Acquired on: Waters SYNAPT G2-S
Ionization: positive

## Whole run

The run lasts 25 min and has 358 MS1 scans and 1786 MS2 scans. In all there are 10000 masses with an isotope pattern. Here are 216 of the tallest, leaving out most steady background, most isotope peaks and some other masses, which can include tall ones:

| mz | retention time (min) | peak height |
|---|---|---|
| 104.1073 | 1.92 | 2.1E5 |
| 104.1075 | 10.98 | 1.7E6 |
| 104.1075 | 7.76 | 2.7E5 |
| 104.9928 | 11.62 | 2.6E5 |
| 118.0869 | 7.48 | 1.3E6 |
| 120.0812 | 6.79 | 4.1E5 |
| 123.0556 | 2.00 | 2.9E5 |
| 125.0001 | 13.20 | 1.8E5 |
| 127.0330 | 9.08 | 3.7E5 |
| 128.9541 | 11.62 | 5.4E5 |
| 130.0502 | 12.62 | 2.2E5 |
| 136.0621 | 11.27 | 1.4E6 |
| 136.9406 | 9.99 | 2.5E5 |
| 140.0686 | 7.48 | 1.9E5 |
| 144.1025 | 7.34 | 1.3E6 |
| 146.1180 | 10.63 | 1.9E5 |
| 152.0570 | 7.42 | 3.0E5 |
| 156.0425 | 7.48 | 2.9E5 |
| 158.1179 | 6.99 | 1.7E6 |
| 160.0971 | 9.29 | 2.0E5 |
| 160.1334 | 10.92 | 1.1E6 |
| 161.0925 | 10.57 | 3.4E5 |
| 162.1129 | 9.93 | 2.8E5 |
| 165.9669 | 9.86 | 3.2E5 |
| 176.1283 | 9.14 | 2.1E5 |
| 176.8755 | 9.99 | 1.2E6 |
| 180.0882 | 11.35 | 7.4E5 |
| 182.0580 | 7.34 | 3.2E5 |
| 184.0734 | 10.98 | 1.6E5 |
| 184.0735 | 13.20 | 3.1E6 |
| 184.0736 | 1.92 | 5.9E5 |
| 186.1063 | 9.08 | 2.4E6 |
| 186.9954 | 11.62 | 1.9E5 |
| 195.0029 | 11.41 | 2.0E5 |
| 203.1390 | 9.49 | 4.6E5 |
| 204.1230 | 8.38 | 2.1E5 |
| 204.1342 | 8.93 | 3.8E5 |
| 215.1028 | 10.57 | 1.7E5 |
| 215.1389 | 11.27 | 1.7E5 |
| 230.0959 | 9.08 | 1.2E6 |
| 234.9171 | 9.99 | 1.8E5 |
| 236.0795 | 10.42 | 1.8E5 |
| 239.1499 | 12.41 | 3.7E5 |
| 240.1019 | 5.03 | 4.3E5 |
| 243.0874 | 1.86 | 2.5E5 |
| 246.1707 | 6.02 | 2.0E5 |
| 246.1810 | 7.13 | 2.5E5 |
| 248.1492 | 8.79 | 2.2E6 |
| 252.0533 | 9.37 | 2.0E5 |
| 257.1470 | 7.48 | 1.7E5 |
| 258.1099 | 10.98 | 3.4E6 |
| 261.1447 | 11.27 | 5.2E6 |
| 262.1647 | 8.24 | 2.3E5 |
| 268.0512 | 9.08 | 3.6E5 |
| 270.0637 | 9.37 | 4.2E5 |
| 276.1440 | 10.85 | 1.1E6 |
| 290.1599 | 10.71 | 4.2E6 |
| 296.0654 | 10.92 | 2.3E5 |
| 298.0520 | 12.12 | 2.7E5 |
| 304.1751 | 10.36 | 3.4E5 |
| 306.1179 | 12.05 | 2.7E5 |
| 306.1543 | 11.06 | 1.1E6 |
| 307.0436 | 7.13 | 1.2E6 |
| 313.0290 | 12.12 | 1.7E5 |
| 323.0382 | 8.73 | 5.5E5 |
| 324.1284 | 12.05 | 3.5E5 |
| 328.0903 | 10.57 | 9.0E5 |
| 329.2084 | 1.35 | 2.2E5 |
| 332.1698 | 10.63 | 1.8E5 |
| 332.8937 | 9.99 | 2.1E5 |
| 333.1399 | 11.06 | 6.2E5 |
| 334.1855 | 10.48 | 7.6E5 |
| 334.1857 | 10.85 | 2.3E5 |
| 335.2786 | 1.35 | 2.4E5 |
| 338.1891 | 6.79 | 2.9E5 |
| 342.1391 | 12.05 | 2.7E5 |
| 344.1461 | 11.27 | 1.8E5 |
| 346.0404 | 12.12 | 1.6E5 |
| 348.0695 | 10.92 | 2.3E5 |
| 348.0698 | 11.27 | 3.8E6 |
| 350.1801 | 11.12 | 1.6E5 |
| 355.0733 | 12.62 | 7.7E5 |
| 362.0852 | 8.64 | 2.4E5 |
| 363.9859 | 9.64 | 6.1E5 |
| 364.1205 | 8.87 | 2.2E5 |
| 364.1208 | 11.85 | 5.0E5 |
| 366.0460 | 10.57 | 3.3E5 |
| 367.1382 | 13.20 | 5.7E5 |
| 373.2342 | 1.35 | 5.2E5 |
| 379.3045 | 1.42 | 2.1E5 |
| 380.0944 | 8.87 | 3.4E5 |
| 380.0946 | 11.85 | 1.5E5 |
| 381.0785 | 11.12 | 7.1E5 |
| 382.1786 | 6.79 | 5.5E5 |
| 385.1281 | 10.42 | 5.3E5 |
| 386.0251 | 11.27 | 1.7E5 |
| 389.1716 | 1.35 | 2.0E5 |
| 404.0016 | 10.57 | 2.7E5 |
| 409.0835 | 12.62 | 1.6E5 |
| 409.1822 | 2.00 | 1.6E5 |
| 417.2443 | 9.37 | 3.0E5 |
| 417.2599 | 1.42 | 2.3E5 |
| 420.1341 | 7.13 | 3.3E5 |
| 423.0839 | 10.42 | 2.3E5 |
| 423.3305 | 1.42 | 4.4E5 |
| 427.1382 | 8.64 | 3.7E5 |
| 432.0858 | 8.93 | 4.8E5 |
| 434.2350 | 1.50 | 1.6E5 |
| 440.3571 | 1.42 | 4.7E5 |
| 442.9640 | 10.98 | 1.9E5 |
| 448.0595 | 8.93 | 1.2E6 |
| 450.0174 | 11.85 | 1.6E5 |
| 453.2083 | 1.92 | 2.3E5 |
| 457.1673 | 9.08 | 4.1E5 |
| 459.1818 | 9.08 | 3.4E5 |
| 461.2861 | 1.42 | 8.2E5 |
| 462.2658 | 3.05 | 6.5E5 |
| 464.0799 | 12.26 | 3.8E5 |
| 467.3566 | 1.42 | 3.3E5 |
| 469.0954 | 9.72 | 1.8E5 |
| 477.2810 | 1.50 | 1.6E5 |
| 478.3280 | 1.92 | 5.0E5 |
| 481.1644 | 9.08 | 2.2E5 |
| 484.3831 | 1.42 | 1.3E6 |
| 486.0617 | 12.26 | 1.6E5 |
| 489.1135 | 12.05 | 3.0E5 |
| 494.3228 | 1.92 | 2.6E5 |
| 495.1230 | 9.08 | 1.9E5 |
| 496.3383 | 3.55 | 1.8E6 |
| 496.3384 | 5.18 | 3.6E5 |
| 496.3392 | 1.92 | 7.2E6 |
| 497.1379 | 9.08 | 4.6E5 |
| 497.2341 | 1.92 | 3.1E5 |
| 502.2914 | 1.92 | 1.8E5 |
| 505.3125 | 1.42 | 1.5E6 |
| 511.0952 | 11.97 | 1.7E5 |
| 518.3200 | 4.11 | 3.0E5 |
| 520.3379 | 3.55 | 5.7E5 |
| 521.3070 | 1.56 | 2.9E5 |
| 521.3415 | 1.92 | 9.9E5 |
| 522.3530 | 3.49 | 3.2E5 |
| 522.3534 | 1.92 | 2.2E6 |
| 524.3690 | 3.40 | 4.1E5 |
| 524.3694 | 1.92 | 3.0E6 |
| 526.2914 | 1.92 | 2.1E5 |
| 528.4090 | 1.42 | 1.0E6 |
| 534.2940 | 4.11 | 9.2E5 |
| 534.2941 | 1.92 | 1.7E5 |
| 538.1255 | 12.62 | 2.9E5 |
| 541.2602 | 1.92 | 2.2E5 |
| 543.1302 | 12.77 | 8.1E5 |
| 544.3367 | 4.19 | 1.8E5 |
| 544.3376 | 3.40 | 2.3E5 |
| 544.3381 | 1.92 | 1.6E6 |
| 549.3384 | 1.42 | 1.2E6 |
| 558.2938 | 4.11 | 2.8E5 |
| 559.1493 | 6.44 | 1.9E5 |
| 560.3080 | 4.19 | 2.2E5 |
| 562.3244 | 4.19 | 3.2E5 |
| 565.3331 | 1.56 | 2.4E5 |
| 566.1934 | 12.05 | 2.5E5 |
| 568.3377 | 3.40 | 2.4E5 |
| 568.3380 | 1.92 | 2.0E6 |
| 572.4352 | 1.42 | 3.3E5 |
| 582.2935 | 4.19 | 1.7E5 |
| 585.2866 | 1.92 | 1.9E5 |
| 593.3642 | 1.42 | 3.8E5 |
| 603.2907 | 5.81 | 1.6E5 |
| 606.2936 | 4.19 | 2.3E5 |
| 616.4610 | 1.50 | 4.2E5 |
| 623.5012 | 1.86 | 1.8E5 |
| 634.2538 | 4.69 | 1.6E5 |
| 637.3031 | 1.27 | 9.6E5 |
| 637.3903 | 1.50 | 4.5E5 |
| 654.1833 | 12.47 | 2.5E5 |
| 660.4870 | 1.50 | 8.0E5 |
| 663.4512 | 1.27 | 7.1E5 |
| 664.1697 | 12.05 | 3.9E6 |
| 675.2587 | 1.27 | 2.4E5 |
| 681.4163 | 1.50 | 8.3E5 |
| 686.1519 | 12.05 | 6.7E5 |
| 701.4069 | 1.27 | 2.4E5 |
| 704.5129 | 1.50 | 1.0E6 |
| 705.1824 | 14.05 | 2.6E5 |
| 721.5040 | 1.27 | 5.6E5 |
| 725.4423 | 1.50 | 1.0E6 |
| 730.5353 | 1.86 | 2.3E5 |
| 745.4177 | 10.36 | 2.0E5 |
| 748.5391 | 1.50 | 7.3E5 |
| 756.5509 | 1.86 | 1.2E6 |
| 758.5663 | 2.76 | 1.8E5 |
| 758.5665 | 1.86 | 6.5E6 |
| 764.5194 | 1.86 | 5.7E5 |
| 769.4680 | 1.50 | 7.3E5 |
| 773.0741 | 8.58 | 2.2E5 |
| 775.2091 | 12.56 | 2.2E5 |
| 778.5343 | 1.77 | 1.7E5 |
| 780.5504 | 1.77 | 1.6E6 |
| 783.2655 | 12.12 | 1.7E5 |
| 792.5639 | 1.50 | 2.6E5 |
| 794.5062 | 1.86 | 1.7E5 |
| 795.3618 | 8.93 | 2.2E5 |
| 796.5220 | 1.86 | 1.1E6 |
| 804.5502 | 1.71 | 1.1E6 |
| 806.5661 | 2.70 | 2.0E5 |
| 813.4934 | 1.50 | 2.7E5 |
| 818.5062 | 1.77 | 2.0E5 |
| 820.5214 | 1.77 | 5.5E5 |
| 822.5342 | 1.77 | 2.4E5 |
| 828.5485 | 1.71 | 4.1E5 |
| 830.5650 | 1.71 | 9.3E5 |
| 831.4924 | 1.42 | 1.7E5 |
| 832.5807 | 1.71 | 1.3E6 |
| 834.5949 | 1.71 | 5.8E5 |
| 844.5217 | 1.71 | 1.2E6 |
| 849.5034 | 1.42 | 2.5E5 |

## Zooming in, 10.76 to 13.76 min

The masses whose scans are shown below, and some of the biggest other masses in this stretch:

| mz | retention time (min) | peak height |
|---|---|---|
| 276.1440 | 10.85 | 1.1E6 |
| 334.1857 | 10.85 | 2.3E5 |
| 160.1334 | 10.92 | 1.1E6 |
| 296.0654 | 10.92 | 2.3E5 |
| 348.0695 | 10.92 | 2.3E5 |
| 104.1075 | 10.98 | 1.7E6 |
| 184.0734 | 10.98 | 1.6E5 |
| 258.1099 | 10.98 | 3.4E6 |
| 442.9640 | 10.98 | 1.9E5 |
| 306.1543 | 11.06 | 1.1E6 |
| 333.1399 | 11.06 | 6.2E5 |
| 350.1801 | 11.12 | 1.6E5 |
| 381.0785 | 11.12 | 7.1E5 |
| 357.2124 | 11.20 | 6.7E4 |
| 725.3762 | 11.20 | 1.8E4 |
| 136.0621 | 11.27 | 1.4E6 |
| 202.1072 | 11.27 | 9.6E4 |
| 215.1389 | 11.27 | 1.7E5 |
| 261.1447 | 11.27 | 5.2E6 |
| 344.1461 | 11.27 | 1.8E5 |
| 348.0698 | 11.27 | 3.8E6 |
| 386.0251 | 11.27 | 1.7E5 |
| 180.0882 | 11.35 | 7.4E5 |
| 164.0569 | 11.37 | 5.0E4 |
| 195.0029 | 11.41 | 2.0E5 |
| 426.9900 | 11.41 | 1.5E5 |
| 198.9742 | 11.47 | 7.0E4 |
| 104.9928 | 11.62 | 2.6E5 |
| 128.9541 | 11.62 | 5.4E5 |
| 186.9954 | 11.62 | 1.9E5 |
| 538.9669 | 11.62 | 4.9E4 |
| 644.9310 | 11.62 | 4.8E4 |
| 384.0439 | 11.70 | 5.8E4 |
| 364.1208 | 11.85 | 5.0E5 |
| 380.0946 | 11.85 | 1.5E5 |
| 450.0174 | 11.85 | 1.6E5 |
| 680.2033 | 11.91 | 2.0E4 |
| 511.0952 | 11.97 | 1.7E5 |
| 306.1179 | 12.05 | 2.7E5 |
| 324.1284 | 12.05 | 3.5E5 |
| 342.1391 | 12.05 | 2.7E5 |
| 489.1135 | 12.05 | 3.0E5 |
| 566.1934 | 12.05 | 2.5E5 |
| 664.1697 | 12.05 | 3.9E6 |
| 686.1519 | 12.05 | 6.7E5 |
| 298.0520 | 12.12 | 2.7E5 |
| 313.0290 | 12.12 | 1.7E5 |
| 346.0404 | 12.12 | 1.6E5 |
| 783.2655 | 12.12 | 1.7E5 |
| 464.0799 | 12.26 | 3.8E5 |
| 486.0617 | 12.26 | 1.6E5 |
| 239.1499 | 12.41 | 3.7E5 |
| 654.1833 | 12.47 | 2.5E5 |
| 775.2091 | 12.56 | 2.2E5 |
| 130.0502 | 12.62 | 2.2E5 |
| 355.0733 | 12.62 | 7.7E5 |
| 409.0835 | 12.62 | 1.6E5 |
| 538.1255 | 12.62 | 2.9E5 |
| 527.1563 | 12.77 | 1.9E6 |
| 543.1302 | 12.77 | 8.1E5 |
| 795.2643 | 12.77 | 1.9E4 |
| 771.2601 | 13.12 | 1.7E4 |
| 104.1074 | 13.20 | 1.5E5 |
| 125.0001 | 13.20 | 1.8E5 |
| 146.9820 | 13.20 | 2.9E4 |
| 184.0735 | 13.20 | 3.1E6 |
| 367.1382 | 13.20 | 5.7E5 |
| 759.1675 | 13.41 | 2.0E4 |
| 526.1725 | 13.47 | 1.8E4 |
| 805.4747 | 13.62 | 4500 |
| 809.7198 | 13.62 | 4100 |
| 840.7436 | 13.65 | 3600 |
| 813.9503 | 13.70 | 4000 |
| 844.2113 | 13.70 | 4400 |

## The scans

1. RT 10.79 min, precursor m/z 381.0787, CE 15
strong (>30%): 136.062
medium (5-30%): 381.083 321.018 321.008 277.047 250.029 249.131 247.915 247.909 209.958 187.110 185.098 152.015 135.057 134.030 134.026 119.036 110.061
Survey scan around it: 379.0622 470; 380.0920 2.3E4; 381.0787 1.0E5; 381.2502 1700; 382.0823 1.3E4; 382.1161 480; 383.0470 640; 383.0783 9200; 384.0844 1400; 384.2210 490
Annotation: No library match. Formula: undetermined. Fragments with one fitting formula: 136.062 C5H6N5+, 110.061 C6H8NO+.

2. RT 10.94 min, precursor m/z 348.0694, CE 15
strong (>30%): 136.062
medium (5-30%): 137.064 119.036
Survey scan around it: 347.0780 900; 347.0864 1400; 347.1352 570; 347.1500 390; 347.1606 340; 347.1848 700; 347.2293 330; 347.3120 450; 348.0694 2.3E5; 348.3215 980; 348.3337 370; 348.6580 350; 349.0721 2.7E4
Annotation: [M+H]+ of C10H14N5O7P; probably adenosine 5'-monophosphate, Nc1ncnc2c1ncn2C1OC(COP(=O)(O)O)C(O)C1O or a near isomer. Estimated probability 0.84.
Peaks:
m/z 119.036 C5H3N4+
m/z 136.062 C5H6N5+
Structure candidates for C10H14N5O7P [M+H]+, most likely first:
adenosine 5'-monophosphate, Nc1ncnc2c1ncn2C1OC(COP(=O)(O)O)C(O)C1O, p=0.30
3'-AMP, Nc1ncnc2c1ncn2C1OC(CO)C(OP(=O)(O)O)C1O, p=0.05
2'-Adenylic acid, Nc1ncnc2c1ncn2C1OC(CO)C(O)C1OP(=O)(O)O, p=0.04
not listed, p=0.61

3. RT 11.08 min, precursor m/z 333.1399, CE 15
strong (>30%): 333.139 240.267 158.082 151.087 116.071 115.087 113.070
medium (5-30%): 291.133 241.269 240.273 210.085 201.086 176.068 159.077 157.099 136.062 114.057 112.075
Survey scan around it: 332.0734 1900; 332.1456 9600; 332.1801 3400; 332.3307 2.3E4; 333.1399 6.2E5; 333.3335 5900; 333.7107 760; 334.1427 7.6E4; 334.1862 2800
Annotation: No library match. Ranked ion formulas (unconfirmed): C12H21N4O7+ 0.08. Fragments with one fitting formula: 159.077 C6H11N2O3+, 158.082 C7H12NO3+, 151.087 C8H11N2O+, 116.071 C5H10NO2+, 115.087 C5H11N2O+.

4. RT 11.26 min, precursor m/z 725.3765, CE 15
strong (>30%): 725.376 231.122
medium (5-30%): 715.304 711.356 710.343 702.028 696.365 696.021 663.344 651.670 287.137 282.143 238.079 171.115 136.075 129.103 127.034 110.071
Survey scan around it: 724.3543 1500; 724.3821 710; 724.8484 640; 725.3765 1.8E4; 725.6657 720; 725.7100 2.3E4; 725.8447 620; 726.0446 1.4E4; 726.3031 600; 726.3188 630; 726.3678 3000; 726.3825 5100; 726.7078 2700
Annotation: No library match. Formula: undetermined. Fragments with one fitting formula: 129.103 C6H13N2O+, 110.071 C5H8N3+. The spectrum may be mixed.

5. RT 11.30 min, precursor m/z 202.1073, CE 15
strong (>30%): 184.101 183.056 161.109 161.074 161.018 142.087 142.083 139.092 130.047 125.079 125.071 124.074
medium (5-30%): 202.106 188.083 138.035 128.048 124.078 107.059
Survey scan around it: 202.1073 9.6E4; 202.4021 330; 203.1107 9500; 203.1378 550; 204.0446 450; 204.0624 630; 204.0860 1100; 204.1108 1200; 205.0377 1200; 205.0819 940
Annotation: Composition C9H16NO4+; not identified further. A better scan would help confirm this. Some main peaks are unassigned, so the spectrum may be mixed.

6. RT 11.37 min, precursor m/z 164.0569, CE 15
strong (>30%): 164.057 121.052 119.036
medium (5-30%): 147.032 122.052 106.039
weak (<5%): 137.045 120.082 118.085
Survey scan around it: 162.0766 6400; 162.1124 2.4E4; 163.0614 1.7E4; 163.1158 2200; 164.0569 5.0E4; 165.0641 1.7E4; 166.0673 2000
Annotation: Ion C6H6N5O+, likely [M+H]+ of C6H5N5O; structure open. Estimated probability 0.84.
Peaks:
m/z 119.036 C5H3N4+ (CH3NO lost)
m/z 121.052 C5H5N4+ (HNCO lost)
m/z 137.045 C5H5N4O+ (HCN lost)
m/z 164.057 C6H6N5O+ (precursor)
Structure candidates for C6H5N5O [M+H]+, most likely first:
Pterin, Nc1nc(O)c2nccnc2n1, p=0.17
not listed, p=0.83

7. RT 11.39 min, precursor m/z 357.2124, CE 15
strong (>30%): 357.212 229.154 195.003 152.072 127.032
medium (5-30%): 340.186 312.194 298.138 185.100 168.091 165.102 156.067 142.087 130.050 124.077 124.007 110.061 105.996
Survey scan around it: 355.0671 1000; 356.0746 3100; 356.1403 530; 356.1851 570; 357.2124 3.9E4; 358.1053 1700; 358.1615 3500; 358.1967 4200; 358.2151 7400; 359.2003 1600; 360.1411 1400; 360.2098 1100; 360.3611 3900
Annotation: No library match. Formula: undetermined. Precursor loses CH3NO to 312.194. Fragments with one fitting formula: 142.087 C7H12NO2+, 130.050 C5H8NO3+, 124.077 C7H10NO+, 110.061 C6H8NO+.

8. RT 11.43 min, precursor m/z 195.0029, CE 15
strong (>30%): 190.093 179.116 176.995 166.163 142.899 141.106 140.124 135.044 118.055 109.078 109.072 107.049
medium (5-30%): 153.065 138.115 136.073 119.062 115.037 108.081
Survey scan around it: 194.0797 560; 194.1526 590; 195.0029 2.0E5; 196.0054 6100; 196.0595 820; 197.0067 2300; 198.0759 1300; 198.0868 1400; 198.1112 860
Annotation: Ion formula probably C3H9NaO6P+. The call may need more than this one scan. Some main peaks are unassigned, so the spectrum may be mixed.

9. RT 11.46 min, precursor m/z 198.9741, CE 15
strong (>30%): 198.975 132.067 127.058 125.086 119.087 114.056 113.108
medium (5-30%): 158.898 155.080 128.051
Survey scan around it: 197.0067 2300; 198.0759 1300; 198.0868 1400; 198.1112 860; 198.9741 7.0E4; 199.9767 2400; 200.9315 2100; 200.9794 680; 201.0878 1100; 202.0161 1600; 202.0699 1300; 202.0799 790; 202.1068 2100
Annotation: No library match. Formula: undetermined.

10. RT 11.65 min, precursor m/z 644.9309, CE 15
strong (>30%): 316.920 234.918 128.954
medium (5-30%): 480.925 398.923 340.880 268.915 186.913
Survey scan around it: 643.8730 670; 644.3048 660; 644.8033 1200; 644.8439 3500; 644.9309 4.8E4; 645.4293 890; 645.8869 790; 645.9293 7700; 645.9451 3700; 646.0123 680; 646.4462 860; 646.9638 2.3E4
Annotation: Reads as inorganic or metal-containing ion. Estimated probability 0.80.

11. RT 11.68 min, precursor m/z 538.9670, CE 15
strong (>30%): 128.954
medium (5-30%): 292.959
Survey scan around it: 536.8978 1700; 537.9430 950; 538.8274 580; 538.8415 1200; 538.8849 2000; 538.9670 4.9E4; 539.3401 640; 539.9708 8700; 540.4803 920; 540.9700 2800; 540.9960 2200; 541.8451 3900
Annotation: Reads as inorganic or metal-containing ion. Estimated probability 0.80.

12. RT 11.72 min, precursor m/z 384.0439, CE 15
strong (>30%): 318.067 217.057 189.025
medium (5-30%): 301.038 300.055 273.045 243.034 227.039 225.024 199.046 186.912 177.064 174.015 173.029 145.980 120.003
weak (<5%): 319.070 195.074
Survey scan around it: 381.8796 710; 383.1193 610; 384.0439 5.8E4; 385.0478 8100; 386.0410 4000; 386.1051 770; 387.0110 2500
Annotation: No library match. Ranked ion formulas (unconfirmed): C15H12F2N3O5S+ 0.14.

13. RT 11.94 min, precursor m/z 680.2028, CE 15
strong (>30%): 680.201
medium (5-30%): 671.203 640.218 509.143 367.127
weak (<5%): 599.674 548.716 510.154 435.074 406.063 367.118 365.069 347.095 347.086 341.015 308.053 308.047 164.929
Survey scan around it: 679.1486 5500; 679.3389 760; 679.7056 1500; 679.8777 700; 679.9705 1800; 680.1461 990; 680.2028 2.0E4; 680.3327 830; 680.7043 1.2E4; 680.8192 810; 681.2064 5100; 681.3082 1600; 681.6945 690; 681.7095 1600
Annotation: Reads as multiply charged ion. This ion alone may not settle the call. Estimated probability 0.90. The spectrum may be mixed.

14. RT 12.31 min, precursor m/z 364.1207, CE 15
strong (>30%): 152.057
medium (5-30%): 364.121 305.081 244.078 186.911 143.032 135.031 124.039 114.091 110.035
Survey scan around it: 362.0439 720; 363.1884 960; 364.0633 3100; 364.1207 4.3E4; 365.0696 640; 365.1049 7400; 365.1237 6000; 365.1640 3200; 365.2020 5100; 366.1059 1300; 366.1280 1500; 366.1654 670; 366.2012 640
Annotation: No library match. Formula: undetermined. Fragments with one fitting formula: 135.031 C5H3N4O+, 110.035 C4H4N3O+.

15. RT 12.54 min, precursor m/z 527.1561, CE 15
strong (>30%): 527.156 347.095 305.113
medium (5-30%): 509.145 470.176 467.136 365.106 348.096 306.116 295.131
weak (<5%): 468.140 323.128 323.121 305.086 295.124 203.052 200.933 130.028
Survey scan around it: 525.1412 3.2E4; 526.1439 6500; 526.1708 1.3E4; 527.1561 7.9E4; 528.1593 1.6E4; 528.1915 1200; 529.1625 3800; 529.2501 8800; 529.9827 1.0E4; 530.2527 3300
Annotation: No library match. Formula: undetermined. Precursor loses C6H10O5 to 365.106, C6H12O6 to 347.095.

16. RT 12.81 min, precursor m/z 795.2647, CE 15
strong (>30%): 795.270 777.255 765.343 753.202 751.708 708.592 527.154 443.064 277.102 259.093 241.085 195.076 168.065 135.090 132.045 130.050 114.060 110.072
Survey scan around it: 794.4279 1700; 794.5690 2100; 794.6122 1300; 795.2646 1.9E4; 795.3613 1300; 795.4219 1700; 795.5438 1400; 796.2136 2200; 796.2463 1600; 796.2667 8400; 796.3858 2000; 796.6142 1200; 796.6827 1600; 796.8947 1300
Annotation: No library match. Formula: undetermined. The spectrum may be mixed.

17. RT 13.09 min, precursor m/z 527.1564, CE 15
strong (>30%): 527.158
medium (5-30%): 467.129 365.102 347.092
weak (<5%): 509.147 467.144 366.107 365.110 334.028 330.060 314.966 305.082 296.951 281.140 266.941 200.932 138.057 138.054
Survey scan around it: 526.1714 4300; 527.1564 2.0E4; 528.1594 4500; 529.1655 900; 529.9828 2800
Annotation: Composition C18H32NaO16+; not identified further.

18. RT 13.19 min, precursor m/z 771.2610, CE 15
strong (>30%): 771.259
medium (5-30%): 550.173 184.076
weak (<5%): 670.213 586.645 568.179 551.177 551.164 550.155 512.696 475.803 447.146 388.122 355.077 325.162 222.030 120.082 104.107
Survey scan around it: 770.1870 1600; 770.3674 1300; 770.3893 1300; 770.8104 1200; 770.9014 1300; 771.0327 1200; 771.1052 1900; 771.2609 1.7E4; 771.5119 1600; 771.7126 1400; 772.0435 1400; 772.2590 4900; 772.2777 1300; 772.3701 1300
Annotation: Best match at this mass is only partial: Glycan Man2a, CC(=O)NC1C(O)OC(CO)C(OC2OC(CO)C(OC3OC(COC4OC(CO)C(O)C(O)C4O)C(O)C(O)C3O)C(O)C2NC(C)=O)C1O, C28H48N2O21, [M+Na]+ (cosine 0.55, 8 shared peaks). Formula: undetermined. Fragments with one fitting formula: 120.082 C8H10N+, 104.107 C5H14NO+. The spectrum may be mixed.

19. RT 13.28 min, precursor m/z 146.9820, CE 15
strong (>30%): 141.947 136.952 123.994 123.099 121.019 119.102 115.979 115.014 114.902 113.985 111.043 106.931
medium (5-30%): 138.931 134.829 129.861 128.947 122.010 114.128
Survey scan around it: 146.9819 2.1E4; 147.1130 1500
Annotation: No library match. Formula: undetermined.

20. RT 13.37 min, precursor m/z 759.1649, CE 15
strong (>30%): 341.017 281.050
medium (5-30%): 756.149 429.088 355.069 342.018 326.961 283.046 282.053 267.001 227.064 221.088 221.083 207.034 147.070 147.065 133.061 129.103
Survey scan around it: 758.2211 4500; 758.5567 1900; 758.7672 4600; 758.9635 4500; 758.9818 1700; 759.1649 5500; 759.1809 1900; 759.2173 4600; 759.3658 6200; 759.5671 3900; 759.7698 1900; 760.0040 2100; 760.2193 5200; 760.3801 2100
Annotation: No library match. Formula: undetermined. Fragments with one fitting formula: 129.103 C6H13N2O+. The spectrum may be mixed.

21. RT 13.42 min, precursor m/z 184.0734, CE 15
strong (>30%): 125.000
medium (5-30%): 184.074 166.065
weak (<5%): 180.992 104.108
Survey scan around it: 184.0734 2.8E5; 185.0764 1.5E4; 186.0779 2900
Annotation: Ion formula probably C5H15NO4P+. A better scan would help confirm this. Estimated probability 0.83.
Peaks:
m/z 125.000 C2H6O4P+ (C3H9N lost)
m/z 184.074 C5H15NO4P+ (precursor)
Structure candidates for C5H14NO4P [M+H]+, most likely first:
Phosphocholine, C[N+](C)(C)CCOP(=O)([O-])O, p=0.16
not listed, p=0.84

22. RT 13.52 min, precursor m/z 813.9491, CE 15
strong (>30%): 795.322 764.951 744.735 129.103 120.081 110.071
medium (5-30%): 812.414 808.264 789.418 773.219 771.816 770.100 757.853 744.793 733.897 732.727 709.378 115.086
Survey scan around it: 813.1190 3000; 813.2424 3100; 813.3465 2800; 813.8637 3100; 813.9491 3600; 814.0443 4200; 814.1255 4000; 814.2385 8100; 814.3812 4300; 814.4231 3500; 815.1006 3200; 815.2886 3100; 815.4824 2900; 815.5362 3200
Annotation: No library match. Formula: undetermined. Fragments with one fitting formula: 129.103 C6H13N2O+, 120.081 C8H10N+. The spectrum may be mixed.

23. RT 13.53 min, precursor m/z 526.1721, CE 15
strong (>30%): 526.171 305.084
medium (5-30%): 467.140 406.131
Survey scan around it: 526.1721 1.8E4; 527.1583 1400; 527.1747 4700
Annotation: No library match. Formula: undetermined.

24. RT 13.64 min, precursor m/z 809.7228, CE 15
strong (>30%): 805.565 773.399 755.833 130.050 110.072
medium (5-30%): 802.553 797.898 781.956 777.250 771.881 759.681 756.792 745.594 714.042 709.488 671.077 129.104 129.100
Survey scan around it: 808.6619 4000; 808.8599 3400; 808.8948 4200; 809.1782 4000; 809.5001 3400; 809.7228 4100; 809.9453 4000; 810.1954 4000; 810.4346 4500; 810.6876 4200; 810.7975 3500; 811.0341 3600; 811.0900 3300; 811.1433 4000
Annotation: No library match. Formula: undetermined. Fragments with one fitting formula: 130.050 C5H8NO3+, 110.072 C5H8N3+. The spectrum may be mixed.

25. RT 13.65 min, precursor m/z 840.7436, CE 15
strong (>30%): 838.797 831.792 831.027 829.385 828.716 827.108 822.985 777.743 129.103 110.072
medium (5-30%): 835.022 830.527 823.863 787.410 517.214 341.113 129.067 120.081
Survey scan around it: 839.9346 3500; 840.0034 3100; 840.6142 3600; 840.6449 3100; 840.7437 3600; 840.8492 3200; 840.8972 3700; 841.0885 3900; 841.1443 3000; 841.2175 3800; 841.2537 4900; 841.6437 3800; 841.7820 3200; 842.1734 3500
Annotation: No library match. Formula: undetermined. Fragments with one fitting formula: 129.103 C6H13N2O+, 120.081 C8H10N+. The spectrum may be mixed.

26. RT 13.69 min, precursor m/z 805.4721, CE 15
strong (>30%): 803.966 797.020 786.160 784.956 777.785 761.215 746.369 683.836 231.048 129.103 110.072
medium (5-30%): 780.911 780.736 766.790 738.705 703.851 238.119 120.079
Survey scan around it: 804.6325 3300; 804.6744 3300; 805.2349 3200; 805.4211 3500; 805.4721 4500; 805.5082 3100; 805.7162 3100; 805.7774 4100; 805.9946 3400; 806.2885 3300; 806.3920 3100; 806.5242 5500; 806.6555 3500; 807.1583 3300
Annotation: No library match. Formula: undetermined. Fragments with one fitting formula: 110.072 C5H8N3+. The spectrum may be mixed.

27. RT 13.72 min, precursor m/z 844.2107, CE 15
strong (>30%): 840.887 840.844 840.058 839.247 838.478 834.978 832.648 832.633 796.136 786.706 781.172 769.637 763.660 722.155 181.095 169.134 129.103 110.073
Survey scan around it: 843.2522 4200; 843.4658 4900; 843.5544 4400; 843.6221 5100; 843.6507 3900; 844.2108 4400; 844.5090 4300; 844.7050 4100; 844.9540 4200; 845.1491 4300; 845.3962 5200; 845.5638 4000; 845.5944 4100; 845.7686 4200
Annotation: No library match. Formula: undetermined. Fragments with one fitting formula: 169.134 C9H17N2O+, 129.103 C6H13N2O+. The spectrum may be mixed.

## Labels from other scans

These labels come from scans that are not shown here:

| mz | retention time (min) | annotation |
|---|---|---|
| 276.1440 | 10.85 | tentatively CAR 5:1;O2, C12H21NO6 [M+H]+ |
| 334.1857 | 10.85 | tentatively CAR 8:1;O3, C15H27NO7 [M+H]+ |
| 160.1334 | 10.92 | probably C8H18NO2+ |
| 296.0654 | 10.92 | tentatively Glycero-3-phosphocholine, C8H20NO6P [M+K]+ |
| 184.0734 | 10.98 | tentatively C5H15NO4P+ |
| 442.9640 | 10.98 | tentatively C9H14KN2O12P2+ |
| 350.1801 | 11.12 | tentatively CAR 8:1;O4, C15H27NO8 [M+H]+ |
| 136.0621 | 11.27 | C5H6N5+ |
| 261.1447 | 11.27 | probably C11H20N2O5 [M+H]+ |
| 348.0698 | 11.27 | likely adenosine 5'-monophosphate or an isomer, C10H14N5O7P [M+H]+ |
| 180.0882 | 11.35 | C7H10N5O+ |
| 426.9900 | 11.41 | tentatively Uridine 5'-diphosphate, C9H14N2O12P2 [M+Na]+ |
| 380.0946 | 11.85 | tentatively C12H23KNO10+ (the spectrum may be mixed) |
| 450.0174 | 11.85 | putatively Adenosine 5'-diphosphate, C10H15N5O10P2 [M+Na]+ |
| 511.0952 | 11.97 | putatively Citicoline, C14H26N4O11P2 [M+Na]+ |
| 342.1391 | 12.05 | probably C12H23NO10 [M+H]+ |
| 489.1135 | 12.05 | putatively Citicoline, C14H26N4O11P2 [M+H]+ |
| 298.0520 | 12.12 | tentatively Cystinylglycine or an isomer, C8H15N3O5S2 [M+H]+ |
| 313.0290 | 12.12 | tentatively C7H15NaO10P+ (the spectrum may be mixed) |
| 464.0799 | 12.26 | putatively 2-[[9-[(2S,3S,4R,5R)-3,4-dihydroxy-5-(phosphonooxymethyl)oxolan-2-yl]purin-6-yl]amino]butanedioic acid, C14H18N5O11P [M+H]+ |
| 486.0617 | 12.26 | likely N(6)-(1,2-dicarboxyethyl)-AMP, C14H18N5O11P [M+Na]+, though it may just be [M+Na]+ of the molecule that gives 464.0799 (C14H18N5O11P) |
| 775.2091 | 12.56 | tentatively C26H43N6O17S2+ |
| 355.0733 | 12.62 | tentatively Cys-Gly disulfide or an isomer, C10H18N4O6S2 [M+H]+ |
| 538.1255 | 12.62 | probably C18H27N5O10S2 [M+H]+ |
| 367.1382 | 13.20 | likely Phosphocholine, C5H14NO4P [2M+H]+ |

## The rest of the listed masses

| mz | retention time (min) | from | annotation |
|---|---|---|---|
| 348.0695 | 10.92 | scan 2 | likely adenosine 5'-monophosphate or an isomer, C10H14N5O7P [M+H]+ |
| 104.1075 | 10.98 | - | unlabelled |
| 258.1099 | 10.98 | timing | probably [M+H]+ of the molecule that gives 296.0654 (tentatively Glycero-3-phosphocholine) |
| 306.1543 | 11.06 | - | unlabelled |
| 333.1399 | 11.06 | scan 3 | unlabelled |
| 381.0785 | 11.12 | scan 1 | unlabelled |
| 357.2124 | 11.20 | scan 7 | unlabelled |
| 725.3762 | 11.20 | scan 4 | unlabelled |
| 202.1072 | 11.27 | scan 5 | probably C9H16NO4+ (the spectrum may be mixed) |
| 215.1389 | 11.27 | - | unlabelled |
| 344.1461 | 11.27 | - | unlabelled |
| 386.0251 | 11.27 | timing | probably [M+K]+ of the molecule that gives 348.0698 (likely adenosine 5'-monophosphate or an isomer) |
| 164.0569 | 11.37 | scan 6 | probably C6H5N5O [M+H]+ |
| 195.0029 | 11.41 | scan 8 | tentatively C3H9NaO6P+ (the spectrum may be mixed) |
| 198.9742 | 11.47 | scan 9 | unlabelled |
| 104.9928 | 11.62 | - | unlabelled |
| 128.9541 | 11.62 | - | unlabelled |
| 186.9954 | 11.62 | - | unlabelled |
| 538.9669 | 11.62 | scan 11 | probably an inorganic or metal-containing ion |
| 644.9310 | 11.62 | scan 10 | probably an inorganic or metal-containing ion |
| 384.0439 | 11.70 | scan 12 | unlabelled |
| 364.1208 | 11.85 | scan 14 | unlabelled |
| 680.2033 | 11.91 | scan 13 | probably a multiply charged ion |
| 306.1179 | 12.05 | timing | probably [M+H-2H2O]+ of the molecule that gives 342.1391 (C12H23NO10) |
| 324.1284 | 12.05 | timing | probably [M+H-H2O]+ of the molecule that gives 342.1391 (C12H23NO10) |
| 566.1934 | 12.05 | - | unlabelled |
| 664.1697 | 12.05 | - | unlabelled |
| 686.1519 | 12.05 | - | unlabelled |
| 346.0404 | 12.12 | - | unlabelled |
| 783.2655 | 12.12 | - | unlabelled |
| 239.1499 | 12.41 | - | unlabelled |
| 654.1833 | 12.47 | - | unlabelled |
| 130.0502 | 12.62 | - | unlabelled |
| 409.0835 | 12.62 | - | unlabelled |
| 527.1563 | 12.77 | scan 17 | probably C18H32NaO16+ |
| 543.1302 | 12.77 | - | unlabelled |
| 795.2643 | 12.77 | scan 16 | unlabelled |
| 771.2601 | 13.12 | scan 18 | unlabelled |
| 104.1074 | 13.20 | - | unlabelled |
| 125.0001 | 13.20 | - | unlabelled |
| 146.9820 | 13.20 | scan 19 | unlabelled |
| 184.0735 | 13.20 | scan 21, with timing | probably [M+H]+ of the molecule that gives 367.1382 (likely Phosphocholine) |
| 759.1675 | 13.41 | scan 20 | unlabelled |
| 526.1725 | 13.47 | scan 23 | unlabelled |
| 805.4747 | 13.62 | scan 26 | unlabelled |
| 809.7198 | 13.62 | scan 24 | unlabelled |
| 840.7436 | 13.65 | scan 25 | unlabelled |
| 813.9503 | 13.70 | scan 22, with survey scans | probably an isotope peak of 813.6245 |
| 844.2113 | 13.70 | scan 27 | unlabelled |

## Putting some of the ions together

- At 10.92 min, 2 masses probably come from one molecule, tentatively Glycero-3-phosphocholine (C8H20NO6P): 296.0654 [M+K]+ and 258.1099 [M+H]+.
- At 11.27 min, 2 masses probably come from one molecule, likely adenosine 5'-monophosphate or an isomer (C10H14N5O7P): 348.0698 [M+H]+ and 386.0251 [M+K]+.
- At 12.05 min, 3 masses probably come from one molecule, C12H23NO10: 342.1391 [M+H]+, 324.1284 [M+H-H2O]+ and 306.1179 [M+H-2H2O]+.
- At 13.20 min, 2 masses probably come from one molecule, likely Phosphocholine (C5H14NO4P): 367.1382 [2M+H]+ and 184.0735 [M+H]+.